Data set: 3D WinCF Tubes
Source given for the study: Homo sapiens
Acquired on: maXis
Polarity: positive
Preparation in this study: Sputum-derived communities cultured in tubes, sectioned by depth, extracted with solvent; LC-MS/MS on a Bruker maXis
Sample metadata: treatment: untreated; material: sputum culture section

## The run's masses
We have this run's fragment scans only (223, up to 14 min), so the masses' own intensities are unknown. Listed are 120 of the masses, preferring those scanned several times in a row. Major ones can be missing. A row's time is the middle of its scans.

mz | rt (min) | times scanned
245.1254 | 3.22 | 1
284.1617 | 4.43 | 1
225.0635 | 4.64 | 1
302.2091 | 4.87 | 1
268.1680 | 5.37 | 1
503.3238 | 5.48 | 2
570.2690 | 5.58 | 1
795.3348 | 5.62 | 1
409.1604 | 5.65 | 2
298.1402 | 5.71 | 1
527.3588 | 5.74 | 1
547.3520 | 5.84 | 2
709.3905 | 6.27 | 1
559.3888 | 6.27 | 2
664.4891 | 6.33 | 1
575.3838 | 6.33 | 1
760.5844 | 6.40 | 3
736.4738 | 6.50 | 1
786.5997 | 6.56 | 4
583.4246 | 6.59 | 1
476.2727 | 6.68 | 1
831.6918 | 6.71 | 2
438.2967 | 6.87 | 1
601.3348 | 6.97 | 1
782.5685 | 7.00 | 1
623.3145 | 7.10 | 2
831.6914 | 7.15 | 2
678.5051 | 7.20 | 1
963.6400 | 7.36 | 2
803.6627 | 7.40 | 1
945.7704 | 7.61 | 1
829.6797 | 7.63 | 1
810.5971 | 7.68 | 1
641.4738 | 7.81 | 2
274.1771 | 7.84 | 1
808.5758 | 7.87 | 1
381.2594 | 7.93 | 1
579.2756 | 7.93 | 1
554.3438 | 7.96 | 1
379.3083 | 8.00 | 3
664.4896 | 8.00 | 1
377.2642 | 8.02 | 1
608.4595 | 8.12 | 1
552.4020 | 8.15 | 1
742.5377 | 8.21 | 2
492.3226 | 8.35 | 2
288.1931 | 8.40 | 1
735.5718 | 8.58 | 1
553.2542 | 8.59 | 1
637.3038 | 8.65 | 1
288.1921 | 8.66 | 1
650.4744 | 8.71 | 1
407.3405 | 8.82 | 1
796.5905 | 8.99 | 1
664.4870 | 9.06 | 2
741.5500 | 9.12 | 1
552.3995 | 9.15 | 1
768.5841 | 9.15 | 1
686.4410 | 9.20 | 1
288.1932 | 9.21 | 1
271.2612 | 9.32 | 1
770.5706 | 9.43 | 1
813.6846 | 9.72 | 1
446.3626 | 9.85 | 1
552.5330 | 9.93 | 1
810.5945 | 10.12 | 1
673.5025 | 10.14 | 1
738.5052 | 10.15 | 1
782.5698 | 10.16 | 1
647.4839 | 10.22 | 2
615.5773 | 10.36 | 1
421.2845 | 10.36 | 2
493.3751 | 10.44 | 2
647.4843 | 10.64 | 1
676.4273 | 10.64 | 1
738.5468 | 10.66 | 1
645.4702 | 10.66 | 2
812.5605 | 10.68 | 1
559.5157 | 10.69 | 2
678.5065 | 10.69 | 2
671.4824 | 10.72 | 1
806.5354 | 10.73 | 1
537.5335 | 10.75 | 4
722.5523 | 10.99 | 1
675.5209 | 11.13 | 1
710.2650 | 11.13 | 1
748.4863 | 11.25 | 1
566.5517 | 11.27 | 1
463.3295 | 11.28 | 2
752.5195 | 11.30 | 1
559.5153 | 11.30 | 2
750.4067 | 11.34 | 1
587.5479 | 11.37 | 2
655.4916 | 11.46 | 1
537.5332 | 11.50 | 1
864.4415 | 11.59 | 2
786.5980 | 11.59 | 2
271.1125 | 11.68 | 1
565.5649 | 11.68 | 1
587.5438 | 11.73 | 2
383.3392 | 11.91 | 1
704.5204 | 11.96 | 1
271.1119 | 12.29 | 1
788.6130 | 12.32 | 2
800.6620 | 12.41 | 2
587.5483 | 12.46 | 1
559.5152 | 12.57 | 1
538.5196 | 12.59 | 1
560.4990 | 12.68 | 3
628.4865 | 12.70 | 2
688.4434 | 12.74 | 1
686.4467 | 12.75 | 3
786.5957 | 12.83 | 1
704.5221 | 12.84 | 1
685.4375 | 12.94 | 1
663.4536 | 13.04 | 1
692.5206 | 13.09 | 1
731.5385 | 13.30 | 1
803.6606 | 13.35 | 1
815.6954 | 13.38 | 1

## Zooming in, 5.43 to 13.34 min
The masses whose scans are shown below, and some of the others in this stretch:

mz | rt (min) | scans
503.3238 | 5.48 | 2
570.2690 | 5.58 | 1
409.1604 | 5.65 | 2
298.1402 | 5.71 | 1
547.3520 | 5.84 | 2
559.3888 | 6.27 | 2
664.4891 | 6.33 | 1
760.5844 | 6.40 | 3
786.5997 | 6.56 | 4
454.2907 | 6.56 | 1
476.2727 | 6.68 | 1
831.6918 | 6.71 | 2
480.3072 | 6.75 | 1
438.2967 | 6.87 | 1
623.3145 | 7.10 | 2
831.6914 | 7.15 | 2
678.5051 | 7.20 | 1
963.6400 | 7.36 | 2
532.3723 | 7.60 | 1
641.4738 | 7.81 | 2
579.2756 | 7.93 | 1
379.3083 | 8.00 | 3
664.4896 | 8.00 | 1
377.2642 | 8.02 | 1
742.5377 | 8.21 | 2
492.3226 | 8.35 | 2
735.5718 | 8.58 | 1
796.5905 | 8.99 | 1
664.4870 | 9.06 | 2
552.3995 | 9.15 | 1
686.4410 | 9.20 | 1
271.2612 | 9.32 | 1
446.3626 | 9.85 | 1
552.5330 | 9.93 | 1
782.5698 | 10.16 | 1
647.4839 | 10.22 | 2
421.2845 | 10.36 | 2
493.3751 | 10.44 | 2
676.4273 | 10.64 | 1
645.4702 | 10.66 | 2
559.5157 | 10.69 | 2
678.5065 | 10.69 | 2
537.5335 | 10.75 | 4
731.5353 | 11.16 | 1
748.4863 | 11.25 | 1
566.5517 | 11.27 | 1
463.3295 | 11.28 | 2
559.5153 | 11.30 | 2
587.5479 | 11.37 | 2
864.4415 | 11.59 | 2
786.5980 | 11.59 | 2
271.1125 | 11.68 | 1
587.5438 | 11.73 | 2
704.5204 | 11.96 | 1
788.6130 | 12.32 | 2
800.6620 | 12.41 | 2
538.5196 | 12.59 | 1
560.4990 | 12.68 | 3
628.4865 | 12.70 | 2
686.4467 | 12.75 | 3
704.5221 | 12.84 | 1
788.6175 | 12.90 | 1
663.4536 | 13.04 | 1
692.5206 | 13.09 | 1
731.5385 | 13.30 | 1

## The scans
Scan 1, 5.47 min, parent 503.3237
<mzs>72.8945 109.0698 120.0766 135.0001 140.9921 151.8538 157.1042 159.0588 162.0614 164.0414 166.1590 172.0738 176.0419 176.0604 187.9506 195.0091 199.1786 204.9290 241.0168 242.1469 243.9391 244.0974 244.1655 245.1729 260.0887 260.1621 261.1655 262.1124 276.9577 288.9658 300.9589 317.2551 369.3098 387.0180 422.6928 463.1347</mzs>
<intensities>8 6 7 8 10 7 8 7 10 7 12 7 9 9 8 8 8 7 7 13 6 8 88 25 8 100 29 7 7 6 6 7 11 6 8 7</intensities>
Low-mass fragments fit 166.1590 C11H20N+. Formula: undetermined. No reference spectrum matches.

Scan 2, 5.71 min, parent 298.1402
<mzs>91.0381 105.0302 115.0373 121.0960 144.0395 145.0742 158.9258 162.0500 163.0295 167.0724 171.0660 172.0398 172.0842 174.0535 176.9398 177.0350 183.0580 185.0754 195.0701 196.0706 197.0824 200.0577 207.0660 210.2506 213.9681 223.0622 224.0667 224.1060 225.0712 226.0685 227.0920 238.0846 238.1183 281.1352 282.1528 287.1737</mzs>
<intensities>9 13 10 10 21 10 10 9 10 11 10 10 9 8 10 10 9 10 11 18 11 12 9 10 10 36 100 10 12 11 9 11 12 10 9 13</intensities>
Losses from the precursor: C2H4O2 to 238.1183. Low-mass fragments fit 121.0960 C4H13N2O2+, 91.0381 C3H7O3+. Formula: undetermined. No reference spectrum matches.

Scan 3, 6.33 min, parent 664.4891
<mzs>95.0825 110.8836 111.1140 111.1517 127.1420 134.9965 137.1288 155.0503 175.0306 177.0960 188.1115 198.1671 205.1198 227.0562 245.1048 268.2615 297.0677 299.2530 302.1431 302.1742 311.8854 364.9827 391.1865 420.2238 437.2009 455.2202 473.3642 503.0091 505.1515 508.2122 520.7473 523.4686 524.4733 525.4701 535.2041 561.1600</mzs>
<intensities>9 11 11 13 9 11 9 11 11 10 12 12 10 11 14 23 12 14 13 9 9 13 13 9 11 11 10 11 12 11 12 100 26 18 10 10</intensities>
Level 3: PE 30:0 | C35H70NO8P | [M+H]+.
Fragment ions:
  268.2615: C17H34NO+
  523.4686: C33H63O4+

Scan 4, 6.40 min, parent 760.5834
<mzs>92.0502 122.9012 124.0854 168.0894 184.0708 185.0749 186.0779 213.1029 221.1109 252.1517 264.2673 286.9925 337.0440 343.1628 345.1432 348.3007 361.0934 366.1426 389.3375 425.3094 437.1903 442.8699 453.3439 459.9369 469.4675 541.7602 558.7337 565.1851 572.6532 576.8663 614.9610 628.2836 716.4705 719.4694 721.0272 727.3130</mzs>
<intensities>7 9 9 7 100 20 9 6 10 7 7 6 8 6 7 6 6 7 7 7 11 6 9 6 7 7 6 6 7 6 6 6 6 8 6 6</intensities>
phosphatidylcholine; PC 34:1; C42H82NO8P; [M+H]+.
Fragment ions:
  92.0502: C6H6N+
  264.2673: C18H34N+
  345.1432: C16H26O6P+
  389.3375: C26H45O2+

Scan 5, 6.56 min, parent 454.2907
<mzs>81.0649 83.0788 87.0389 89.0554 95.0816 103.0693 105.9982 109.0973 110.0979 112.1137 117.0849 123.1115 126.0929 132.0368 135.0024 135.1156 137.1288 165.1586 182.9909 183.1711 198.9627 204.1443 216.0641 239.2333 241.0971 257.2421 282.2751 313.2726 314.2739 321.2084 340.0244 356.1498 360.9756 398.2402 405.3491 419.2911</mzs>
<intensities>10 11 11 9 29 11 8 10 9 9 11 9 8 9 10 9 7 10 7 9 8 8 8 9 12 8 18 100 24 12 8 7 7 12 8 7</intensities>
lysophosphatidylethanolamine; LPE 16:0; C21H44NO7P; [M+H]+.
Fragment ions:
  135.1156: C10H15+
  241.0971: C12H18O3P+
  313.2726: C19H37O3+

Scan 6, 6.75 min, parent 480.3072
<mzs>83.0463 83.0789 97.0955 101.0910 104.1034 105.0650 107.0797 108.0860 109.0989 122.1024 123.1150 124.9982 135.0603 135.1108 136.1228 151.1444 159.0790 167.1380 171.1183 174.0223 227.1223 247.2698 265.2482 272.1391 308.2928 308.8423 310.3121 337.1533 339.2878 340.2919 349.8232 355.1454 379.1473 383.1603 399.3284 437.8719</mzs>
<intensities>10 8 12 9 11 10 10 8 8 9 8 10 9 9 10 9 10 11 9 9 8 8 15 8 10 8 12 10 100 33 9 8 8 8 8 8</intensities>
Lipid: LPE 18:1 (C23H46NO7P, [M+H]+). The chain is known only by its carbons and double bonds.
Fragment ions:
  123.1150: C9H15+
  159.0790: C11H11O+
  308.2928: C20H38NO+
  310.3121: C20H40NO+
  339.2878: C21H39O3+

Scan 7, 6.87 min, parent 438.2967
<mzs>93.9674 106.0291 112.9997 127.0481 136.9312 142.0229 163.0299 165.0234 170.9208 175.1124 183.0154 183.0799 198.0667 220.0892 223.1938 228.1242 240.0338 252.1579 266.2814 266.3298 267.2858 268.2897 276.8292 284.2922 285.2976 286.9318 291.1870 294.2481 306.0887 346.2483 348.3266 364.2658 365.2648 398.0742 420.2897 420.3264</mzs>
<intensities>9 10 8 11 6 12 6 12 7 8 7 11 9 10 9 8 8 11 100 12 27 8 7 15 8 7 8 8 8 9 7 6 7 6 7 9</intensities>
The ion is C21H45NO6P+. Confidence 0.91.
Fragment ions:
  106.0291: C6H4NO+
  112.9997: CH6O4P+
  175.1124: C12H15O+
  183.0799: C13H11O+
  266.2814: C18H36N+
  284.2922: C18H38NO+
  346.2483: C18H37NO3P+ loss of C3H8O3

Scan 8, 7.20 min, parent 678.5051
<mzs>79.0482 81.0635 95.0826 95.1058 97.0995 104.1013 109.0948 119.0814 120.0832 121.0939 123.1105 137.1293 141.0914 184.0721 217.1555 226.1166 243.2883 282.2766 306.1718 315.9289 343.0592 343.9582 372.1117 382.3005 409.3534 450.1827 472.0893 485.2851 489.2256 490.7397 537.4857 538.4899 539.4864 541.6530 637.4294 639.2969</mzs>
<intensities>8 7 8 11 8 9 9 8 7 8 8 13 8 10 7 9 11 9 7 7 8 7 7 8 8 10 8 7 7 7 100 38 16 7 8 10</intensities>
The ion is C36H73NO8P+. Confidence 0.98. Likely class: Glycerophospholipids.
Fragment ions:
  97.0995: C7H13+
  141.0914: C8H13O2+
  282.2766: C18H36NO+
  537.4857: C34H65O4+

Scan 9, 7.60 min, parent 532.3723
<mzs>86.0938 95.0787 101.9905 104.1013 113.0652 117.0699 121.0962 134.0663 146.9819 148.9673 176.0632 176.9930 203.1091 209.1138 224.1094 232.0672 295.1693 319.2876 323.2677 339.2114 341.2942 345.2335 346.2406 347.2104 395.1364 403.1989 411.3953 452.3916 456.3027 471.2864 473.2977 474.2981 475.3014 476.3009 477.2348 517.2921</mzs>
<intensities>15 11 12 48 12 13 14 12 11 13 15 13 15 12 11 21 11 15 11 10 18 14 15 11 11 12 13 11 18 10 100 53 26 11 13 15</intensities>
Best ion formula, uncertain: C26H56NNaO6P+.

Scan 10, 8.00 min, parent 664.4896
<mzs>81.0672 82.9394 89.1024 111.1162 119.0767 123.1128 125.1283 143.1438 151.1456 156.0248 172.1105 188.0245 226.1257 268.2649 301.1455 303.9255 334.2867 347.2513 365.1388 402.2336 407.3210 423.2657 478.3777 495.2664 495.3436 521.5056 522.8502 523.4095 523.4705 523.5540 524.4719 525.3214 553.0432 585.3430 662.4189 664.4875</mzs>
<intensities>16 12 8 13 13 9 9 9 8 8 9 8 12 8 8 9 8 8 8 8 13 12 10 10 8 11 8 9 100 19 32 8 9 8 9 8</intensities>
Best ion formula, uncertain: C35H71NO8P+.

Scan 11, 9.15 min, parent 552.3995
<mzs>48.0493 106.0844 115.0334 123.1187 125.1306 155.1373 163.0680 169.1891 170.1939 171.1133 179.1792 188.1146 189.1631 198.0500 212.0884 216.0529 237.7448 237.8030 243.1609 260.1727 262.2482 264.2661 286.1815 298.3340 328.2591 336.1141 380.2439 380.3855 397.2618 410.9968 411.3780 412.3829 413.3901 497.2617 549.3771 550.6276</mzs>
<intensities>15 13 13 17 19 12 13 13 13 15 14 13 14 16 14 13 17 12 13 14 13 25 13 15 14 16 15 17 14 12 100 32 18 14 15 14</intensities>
lysophosphatidylethanolamine; LPE 23:0; C28H58NO7P; [M+H]+.
Fragment ions:
  179.1792: C13H23+
  189.1631: C14H21+
  264.2661: C18H34N+
  286.1815: C18H24NO2+
  380.3855: C25H50NO+

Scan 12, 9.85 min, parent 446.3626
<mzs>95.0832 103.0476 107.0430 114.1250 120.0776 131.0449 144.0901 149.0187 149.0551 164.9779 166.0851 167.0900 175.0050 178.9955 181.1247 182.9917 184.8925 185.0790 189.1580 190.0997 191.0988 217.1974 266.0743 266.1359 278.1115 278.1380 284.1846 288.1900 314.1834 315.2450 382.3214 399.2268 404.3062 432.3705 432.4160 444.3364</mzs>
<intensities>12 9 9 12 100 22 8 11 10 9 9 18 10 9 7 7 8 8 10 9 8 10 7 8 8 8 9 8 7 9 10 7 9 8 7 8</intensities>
The ion is C28H48NO3+. Confidence 0.94. Likely class: Carboxylic acids and derivatives.
Fragment ions:
  166.0851: C9H12NO2+

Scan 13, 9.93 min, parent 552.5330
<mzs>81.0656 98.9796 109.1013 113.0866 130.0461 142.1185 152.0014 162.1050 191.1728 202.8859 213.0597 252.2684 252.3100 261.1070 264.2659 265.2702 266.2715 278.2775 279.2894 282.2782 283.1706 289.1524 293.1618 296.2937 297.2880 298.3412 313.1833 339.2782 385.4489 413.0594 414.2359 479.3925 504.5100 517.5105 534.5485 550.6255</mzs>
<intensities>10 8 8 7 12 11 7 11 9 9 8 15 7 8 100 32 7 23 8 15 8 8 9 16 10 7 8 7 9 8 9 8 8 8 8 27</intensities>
Fragments are those of a ceramide. Mass fits Cer 18:1;O2/17:0, C35H69NO3, as [M+H]+. Double-bond positions are not determined.
Fragment ions:
  109.1013: C8H13+
  252.2684: C17H34N+
  264.2659: C18H34N+
  282.2782: C18H36NO+
  296.2937: C19H38NO+
  504.5100: C34H66NO+ loss of CH4O2

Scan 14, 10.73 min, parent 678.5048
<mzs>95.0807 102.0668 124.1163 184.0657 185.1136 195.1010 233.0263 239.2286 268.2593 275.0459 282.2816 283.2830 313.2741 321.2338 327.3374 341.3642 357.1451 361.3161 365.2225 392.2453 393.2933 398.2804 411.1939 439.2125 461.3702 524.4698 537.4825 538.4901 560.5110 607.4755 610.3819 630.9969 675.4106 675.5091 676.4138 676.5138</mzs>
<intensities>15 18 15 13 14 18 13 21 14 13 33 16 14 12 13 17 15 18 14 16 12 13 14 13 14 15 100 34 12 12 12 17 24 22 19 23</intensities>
Level 3: PE 31:0 | C36H72NO8P | [M+H]+.
Fragment ions:
  195.1010: C11H15O3+
  313.2741: C19H37O3+
  537.4825: C34H65O4+
  560.5110: C33H71NO3P+

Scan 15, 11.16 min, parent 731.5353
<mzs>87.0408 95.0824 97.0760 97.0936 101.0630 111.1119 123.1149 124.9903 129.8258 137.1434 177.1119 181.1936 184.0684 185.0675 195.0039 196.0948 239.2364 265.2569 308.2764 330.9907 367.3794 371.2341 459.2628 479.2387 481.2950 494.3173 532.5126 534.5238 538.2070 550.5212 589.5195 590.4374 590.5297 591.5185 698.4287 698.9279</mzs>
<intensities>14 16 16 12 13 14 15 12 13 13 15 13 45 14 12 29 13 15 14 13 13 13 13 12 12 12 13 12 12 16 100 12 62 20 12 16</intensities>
Best ion formula, uncertain: C40H77NO8P+. What was isolated is the M+1 isotope of that ion.

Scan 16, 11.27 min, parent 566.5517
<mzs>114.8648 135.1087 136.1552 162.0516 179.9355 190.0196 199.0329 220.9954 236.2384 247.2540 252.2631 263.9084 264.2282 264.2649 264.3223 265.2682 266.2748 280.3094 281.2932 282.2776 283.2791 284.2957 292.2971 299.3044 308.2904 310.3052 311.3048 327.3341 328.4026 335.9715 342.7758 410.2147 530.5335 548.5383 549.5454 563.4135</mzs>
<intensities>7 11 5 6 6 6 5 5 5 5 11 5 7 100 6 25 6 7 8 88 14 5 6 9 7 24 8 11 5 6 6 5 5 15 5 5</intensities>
ceramide; Cer 18:1;O2/18:0; C36H71NO3; [M+H]+.
Fragment ions:
  236.2384: C16H30N+
  282.2776: C18H36NO+
  284.2957: C18H38NO+
  292.2971: C20H38N+
  548.5383: C36H70NO2+ loss of H2O

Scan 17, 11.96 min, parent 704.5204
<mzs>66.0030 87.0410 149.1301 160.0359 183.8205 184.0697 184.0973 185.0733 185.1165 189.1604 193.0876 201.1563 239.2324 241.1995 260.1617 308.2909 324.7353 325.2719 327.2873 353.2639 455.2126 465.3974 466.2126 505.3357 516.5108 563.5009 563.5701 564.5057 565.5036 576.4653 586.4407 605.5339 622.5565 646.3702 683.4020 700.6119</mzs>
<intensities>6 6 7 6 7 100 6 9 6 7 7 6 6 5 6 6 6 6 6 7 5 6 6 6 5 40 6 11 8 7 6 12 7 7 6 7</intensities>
The ion is C38H75NO8P+.

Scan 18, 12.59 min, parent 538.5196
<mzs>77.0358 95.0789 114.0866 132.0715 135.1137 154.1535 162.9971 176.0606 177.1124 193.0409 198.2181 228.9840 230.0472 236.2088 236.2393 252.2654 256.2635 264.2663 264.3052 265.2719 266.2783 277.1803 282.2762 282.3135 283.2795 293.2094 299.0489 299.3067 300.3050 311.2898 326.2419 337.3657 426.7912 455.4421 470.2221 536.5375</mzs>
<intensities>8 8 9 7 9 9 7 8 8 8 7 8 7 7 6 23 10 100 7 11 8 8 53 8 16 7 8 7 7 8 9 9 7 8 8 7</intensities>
Level 3: Cer 18:1;O2/16:0 | C34H67NO3 | [M+H]+.
Fragment ions:
  256.2635: C16H34NO+
  264.2663: C18H34N+
  282.2762: C18H36NO+
  282.3135: C19H40N+
  455.4421: C29H59O3+ loss of C5H9N

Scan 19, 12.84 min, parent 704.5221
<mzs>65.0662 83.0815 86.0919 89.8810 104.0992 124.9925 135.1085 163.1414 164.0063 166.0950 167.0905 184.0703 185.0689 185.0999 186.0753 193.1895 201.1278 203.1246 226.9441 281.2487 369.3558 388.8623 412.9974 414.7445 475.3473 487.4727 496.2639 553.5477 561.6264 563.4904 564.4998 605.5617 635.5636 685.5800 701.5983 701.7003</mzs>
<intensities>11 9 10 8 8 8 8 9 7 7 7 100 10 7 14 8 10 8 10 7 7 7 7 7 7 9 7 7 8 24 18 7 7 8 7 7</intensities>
Best ion formula, uncertain: C38H75NO8P+.

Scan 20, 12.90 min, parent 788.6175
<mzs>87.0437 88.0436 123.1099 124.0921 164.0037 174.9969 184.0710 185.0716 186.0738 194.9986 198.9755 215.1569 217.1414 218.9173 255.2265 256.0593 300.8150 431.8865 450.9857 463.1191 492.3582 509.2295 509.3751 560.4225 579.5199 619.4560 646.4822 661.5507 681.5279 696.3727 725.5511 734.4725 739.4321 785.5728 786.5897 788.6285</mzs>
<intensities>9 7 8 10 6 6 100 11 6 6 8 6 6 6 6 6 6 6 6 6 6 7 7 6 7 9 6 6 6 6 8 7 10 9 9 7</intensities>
Fragments are those of a phosphatidylcholine. Mass fits PC 36:1, C44H86NO8P, as [M+H]+.
Fragment ions:
  87.0437: C4H7O2+
  217.1414: C11H21O4+
  646.4822: C35H69NO7P+
  661.5507: C38H78O6P+
  725.5511: C42H78O7P+

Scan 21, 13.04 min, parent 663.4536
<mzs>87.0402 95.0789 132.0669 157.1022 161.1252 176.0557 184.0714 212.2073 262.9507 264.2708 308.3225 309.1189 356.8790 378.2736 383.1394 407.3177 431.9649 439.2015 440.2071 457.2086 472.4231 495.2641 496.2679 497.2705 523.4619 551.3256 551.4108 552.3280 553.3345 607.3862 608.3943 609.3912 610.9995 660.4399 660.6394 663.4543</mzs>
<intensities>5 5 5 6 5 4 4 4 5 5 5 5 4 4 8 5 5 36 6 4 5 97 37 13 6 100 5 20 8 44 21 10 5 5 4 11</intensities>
Level 3: C42H63O4P | [M+H]+ | Tris(2,4-di-tert-butylphenyl)phosphate or isomer | CC(C)(C)c1ccc(OP(=O)(Oc2ccc(C(C)(C)C)cc2C(C)(C)C)Oc2ccc(C(C)(C)C)cc2C(C)(C)C)c(C(C)(C)C)c1. Class: Organic acids and derivatives > Organic phosphoric acids and derivatives.
Fragment ions:
  383.1394: C22H24O4P+
  439.2015: C26H32O4P+
  495.2641: C30H40O4P+
  551.3256: C34H48O4P+
  663.4543: C42H64O4P+ (precursor)

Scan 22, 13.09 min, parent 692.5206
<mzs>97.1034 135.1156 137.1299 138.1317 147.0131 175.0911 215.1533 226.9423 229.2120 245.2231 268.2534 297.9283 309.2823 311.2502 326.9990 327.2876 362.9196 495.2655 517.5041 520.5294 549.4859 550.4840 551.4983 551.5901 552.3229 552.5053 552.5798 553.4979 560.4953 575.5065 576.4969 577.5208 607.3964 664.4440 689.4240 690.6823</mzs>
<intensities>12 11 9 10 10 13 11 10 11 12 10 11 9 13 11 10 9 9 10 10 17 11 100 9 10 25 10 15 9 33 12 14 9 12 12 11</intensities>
phosphatidylethanolamine; PE 32:0; C37H74NO8P; [M+H]+.
Fragment ions:
  135.1156: C10H15+
  327.2876: C20H39O3+
  549.4859: C35H65O4+
  550.4840: C34H64NO4+
  551.4983: C35H67O4+
  576.4969: C36H66NO4+

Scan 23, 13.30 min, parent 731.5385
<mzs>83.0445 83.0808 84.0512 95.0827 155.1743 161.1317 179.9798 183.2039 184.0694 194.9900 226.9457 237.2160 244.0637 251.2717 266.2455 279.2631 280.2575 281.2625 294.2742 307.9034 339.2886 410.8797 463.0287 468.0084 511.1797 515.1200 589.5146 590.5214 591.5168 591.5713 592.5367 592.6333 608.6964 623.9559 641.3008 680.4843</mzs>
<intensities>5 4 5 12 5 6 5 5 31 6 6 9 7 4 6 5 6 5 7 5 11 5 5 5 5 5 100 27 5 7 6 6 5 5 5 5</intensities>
Best ion formula, uncertain: C40H77NO8P+. What was isolated is the M+1 isotope of that ion. Confidence 0.67.

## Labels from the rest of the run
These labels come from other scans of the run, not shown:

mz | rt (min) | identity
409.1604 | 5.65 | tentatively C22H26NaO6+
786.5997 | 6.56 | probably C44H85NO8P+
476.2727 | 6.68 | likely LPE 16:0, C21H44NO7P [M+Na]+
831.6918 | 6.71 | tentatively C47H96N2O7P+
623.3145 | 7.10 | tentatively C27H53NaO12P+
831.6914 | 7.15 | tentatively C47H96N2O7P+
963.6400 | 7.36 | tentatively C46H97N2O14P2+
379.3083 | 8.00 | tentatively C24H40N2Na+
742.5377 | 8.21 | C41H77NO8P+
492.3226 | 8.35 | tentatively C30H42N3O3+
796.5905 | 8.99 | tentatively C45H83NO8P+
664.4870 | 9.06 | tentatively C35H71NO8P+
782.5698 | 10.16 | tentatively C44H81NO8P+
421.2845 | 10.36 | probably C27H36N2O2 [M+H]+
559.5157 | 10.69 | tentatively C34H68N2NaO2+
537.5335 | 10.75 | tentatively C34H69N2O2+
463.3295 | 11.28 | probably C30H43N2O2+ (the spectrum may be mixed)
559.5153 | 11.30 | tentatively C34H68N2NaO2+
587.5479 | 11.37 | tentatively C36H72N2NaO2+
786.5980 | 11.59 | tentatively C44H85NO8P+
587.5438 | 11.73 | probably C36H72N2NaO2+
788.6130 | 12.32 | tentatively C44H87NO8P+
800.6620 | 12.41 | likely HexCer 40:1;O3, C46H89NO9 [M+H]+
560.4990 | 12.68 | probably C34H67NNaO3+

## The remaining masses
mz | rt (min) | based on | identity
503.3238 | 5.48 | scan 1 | unknown
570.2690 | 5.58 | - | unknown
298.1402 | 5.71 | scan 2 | unknown
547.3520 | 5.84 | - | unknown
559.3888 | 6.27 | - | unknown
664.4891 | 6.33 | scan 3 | PE 30:0, C35H70NO8P [M+H]+
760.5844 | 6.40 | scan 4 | PC 34:1, C42H82NO8P [M+H]+
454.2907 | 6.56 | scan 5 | LPE 16:0, C21H44NO7P [M+H]+
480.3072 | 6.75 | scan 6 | LPE 18:1, C23H46NO7P [M+H]+
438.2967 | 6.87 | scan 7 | C21H45NO6P+
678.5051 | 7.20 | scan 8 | C36H73NO8P+
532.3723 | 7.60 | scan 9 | tentatively C26H56NNaO6P+
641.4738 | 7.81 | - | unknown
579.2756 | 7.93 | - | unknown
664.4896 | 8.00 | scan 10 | tentatively C35H71NO8P+
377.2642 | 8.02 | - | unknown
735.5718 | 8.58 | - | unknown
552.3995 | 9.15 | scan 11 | LPE 23:0, C28H58NO7P [M+H]+
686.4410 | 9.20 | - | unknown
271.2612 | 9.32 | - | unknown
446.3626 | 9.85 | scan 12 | C28H48NO3+
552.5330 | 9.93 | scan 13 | Cer 18:1;O2/17:0, C35H69NO3 [M+H]+
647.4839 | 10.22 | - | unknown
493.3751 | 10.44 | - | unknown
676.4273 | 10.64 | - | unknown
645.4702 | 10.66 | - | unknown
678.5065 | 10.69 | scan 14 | PE 31:0, C36H72NO8P [M+H]+
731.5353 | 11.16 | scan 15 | perhaps an isotope peak of C40H77NO8P+
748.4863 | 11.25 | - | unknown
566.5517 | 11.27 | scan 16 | Cer 18:1;O2/18:0, C36H71NO3 [M+H]+
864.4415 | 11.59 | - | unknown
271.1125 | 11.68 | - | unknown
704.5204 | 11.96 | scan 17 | probably C38H75NO8P+
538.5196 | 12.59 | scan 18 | Cer 18:1;O2/16:0, C34H67NO3 [M+H]+
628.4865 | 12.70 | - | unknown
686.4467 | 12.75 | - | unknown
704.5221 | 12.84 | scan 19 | tentatively C38H75NO8P+
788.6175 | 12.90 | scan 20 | PC 36:1, C44H86NO8P [M+H]+
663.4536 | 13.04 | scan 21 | tentatively Tris(2,4-di-tert-butylphenyl)phosphate or an isomer, C42H63O4P [M+H]+, usually a lab contaminant
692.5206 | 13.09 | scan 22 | PE 32:0, C37H74NO8P [M+H]+
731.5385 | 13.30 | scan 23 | perhaps an isotope peak of C40H77NO8P+